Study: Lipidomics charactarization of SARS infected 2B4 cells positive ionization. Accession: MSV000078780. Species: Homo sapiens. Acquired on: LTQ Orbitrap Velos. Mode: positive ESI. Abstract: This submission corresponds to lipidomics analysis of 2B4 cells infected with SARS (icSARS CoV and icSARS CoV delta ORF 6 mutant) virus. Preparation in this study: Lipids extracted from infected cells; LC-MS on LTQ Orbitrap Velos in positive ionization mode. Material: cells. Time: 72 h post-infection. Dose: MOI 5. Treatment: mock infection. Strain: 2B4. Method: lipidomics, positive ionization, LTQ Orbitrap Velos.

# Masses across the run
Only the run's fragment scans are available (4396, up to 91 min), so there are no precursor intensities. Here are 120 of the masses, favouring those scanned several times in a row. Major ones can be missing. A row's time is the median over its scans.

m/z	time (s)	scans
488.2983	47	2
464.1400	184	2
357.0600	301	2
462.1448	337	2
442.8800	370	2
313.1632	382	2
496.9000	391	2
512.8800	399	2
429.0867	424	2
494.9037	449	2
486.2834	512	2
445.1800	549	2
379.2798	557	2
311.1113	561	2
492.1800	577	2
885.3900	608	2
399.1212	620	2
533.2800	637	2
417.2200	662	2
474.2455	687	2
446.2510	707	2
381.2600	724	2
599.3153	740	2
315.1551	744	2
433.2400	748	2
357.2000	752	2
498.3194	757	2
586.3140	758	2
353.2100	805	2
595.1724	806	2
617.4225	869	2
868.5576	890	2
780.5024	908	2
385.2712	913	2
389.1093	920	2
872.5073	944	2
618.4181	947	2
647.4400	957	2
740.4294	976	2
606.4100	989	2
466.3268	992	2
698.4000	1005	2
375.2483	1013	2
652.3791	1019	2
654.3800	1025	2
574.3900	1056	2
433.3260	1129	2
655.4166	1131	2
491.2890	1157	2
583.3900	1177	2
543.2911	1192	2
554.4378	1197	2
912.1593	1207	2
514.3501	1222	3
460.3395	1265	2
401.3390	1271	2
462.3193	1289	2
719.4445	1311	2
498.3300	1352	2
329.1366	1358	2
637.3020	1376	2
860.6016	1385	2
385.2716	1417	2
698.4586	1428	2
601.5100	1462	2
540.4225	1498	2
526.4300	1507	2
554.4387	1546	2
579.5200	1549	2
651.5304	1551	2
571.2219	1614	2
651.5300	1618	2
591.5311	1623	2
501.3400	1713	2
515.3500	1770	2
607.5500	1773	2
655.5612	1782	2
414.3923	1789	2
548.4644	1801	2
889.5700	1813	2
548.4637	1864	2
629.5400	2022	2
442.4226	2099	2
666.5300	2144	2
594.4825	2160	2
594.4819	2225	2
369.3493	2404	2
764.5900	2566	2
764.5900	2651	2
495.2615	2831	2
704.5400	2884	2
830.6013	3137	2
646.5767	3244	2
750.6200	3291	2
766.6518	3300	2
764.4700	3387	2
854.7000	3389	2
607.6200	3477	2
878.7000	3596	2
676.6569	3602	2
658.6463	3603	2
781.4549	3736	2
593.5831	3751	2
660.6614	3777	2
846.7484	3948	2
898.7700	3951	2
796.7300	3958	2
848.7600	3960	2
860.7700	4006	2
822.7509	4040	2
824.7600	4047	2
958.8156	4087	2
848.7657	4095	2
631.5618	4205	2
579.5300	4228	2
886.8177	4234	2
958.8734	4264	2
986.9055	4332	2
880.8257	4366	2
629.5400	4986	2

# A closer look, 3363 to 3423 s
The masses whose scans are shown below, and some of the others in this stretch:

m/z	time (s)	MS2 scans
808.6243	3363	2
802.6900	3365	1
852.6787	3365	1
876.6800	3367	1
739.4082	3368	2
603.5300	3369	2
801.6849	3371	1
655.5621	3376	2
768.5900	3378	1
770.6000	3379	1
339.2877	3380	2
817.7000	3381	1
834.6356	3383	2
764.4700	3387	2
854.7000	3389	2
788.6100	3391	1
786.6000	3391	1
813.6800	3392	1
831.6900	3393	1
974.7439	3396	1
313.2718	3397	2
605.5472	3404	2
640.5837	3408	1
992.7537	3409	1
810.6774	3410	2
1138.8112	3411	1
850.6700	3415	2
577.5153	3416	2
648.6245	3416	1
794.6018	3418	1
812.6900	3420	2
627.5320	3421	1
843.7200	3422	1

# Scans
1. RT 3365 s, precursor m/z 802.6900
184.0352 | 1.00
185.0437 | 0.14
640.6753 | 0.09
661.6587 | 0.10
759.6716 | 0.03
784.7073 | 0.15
Ion formula probably C50H92NO6+. This scan alone may not settle the call.
Assigned peaks:
184.0352 = C8H8O5+•
185.0437 = C8H9O5+

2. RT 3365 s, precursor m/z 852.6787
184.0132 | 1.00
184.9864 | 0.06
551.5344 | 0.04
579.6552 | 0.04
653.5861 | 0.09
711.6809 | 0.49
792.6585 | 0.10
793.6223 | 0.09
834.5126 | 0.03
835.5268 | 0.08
Ion formula probably C50H95NO7P+. This scan alone may not settle the call.
Assigned peaks:
792.6585 = C48H91NO5P+ (C2H4O2 lost)

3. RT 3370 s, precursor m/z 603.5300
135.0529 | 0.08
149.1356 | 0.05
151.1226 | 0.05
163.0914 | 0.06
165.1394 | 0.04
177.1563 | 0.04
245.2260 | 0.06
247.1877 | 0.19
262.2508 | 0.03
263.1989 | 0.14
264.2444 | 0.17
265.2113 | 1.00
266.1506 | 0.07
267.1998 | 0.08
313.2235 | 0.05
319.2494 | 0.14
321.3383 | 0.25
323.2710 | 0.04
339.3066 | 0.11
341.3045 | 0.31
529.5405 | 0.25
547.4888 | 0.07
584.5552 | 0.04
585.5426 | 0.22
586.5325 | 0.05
The ion is C39H71O4+. This scan alone may not settle the call.

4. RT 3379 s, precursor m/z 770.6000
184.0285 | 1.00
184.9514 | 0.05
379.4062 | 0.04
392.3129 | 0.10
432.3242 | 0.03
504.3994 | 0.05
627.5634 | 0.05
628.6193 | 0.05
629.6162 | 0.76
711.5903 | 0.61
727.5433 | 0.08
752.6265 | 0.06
Tentatively the lipid PC O-36:3 (C44H84NO7P, [M+H]+). This scan alone may not settle the call.
Assigned peaks:
184.0285 = C8H9O3P+•
392.3129 = C24H42NO3+
628.6193 = C39H82NO4+

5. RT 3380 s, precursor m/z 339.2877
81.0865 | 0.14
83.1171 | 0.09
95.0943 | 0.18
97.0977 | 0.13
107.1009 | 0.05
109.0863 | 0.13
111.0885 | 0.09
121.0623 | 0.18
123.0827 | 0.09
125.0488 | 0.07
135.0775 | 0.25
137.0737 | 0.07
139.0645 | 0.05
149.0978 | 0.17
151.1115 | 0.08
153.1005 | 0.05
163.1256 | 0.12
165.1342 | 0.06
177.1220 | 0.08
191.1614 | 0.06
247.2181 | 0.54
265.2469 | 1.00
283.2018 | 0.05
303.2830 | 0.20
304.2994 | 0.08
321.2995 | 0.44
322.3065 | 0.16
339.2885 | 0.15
The ion is C21H39O3+. This scan alone may not settle the call. Much of the strong signal is not assigned to this ion.

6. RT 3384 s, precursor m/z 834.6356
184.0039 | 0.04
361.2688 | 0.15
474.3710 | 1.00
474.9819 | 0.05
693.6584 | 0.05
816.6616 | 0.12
The ion is C49H89NO7P+. This scan alone may not settle the call.

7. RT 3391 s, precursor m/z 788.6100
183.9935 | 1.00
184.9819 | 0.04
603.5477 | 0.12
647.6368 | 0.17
Ion formula probably C44H87NO8P+. This scan alone may not settle the call.
Assigned peaks:
603.5477 = C43H71O+

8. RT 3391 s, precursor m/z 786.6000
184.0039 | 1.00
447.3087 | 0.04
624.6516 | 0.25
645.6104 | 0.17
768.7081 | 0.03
Ion formula probably C44H85NO8P+. This scan alone may not settle the call.

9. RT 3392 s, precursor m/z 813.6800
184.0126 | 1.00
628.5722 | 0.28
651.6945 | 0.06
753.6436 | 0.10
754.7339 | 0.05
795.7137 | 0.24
Ion C47H94N2O6P+, likely [M+H]+ of C47H93N2O6P; structure open. Class: Sphingolipids. This scan alone may not settle the call.

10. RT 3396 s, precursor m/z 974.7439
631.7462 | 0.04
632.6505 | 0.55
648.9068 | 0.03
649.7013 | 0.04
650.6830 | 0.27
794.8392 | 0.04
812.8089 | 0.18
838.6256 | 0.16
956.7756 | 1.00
Ion formula probably C54H104NO13+. This scan alone may not settle the call. Much of the strong signal is not assigned to this ion.

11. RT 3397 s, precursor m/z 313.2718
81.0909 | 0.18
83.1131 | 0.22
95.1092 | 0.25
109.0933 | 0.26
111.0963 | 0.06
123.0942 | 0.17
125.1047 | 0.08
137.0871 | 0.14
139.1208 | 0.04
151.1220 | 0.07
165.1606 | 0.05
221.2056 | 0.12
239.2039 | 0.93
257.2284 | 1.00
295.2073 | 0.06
Ion formula probably C19H37O3+. This scan alone may not settle the call. Much of the strong signal is not assigned to this ion.

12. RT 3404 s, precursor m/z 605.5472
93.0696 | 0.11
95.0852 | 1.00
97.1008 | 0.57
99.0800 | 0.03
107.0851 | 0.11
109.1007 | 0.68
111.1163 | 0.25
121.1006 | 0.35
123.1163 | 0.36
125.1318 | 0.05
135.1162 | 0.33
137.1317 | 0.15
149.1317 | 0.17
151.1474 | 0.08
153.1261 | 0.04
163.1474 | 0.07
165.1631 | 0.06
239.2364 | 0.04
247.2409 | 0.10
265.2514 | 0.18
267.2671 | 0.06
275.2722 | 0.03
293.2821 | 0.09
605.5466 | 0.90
Ion C39H73O4+, likely [M+H-H2O]+ of C39H74O5; structure open. Class: Glycerolipids.
Assigned peaks:
93.0696 = C7H9+
95.0852 = C7H11+
97.1008 = C7H13+
107.0851 = C8H11+
109.1007 = C8H13+
111.1163 = C8H15+
121.1006 = C9H13+
123.1163 = C9H15+
125.1318 = C9H17+
135.1162 = C10H15+
137.1317 = C10H17+
149.1317 = C11H17+
151.1474 = C11H19+
163.1474 = C12H19+
165.1631 = C12H21+
239.2364 = C16H31O+
247.2409 = C18H31+
265.2514 = C18H33O+
267.2671 = C18H35O+
293.2821 = C20H37O+
605.5466 = precursor

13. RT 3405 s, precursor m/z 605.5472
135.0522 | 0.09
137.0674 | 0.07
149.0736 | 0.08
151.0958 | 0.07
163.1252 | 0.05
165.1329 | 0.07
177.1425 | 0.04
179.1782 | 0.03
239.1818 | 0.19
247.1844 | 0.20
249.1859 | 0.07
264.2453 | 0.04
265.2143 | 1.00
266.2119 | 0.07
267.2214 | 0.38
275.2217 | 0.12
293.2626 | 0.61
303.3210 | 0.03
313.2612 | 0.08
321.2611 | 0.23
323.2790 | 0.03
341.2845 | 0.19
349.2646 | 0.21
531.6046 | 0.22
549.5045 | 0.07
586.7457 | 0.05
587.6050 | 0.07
Ion formula probably C39H73O4+.

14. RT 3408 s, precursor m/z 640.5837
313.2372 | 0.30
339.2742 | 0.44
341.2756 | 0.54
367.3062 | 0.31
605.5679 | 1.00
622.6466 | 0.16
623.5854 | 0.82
Ion formula probably C39H78NO5+.

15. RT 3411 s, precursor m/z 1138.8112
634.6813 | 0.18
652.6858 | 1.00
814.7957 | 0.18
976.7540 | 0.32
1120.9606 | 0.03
Ion formula probably C60H116NO18+. This scan alone may not settle the call.
Assigned peaks:
634.6813 = C43H88NO+
652.6858 = C47H88+•
814.7957 = C54H104NO3+
976.7540 = C58H104O11+•

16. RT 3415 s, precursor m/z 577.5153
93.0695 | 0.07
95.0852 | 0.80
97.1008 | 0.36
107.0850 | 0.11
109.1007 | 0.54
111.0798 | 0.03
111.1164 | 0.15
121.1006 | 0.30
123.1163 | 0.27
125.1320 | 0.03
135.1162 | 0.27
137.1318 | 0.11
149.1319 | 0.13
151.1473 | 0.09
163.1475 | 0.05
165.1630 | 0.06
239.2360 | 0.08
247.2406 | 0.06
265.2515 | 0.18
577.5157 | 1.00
The ion is C37H69O4+. Class: Glycerolipids.
Assigned peaks:
93.0695 = C7H9+
95.0852 = C7H11+
97.1008 = C7H13+
107.0850 = C8H11+
109.1007 = C8H13+
111.1164 = C8H15+
121.1006 = C9H13+
123.1163 = C9H15+
125.1320 = C9H17+
135.1162 = C10H15+
137.1318 = C10H17+
149.1319 = C11H17+
151.1473 = C11H19+
163.1475 = C12H19+
165.1630 = C12H21+
239.2360 = C16H31O+
247.2406 = C18H31+
265.2515 = C18H33O+
577.5157 = precursor

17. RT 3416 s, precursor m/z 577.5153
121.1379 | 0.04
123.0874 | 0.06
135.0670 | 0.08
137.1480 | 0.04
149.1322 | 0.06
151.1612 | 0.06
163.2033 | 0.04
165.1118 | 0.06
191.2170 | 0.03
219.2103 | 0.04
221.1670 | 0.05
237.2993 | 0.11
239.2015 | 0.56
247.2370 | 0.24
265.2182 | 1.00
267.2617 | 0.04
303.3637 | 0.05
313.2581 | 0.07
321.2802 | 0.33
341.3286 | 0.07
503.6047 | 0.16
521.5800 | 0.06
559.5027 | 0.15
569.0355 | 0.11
The ion is C37H69O4+. This scan alone may not settle the call.

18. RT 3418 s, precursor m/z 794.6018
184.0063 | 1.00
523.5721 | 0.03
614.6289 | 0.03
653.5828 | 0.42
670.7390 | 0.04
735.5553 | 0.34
Ion formula probably C46H85NO7P+.
Assigned peaks:
653.5828 = C44H77O3+
735.5553 = C43H78NO6P+•

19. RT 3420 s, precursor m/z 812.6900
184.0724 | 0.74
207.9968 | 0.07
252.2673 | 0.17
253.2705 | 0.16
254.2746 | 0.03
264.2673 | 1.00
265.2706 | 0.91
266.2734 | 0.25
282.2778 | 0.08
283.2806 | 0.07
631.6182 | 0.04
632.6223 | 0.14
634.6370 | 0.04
The fragments point to hexosylceramide: HexCer 18:1;O2/24:0, C48H93NO8, [M+H]+.
Assigned peaks:
252.2673 = C17H34N+
264.2673 = C18H34N+
282.2778 = C18H36NO+
632.6223 = C46H80+•

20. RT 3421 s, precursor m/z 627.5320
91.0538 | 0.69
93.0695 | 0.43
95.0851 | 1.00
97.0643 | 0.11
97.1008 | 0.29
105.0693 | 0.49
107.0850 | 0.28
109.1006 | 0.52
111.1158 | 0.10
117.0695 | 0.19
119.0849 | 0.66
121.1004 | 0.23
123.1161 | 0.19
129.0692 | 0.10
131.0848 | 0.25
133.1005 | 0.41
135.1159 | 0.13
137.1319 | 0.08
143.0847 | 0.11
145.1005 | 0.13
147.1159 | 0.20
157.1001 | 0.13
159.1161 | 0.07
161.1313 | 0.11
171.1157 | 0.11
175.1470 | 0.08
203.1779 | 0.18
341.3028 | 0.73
Ion C41H71O4+, likely [M+H-H2O]+ of C41H72O5; structure open. Class: Glycerolipids.
Assigned peaks:
91.0538 = C7H7+
93.0695 = C7H9+
95.0851 = C7H11+
97.0643 = C6H9O+
97.1008 = C7H13+
105.0693 = C8H9+
107.0850 = C8H11+
109.1006 = C8H13+
111.1158 = C8H15+
117.0695 = C9H9+
119.0849 = C9H11+
121.1004 = C9H13+
123.1161 = C9H15+
129.0692 = C10H9+
131.0848 = C10H11+
133.1005 = C10H13+
135.1159 = C10H15+
137.1319 = C10H17+
143.0847 = C11H11+
145.1005 = C11H13+
147.1159 = C11H15+
157.1001 = C12H13+
159.1161 = C12H15+
161.1313 = C12H17+
171.1157 = C13H15+
175.1470 = C13H19+
203.1779 = C15H23+
341.3028 = C21H41O3+

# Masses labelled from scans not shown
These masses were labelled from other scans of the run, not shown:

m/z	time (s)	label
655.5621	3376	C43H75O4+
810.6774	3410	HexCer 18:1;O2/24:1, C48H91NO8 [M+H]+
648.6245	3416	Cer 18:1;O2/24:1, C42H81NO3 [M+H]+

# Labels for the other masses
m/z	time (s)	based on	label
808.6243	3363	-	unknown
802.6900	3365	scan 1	tentatively C50H92NO6+
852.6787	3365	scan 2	tentatively C50H95NO7P+
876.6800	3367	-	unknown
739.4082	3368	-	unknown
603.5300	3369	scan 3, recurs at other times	probably C39H71O4+ (perhaps background, or a peak's tail)
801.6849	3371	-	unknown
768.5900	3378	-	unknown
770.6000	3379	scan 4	tentatively PC O-36:3, C44H84NO7P [M+H]+
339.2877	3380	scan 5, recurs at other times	probably C21H39O3+ (the spectrum may be mixed) (perhaps background, or a peak's tail)
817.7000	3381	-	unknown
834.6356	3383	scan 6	probably C49H89NO7P+
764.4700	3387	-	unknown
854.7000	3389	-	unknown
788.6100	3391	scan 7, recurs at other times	tentatively C44H87NO8P+ (perhaps background, or a peak's tail)
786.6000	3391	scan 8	tentatively C44H85NO8P+
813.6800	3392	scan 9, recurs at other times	probably C47H93N2O6P [M+H]+ (perhaps background, or a peak's tail)
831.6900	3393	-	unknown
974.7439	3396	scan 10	tentatively C54H104NO13+ (the spectrum may be mixed)
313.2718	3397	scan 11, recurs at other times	tentatively C19H37O3+ (the spectrum may be mixed) (perhaps background, or a peak's tail)
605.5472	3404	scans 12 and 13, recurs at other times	probably C39H74O5 [M+H-H2O]+ (perhaps background, or a peak's tail)
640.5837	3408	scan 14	tentatively C39H78NO5+
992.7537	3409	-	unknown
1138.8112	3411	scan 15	tentatively C60H116NO18+
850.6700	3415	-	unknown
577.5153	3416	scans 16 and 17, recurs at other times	C37H69O4+ (perhaps background, or a peak's tail)
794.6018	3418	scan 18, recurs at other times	tentatively C46H85NO7P+ (perhaps background, or a peak's tail)
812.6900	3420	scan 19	HexCer 18:1;O2/24:0, C48H93NO8 [M+H]+
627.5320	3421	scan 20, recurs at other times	probably C41H72O5 [M+H-H2O]+ (perhaps background, or a peak's tail)
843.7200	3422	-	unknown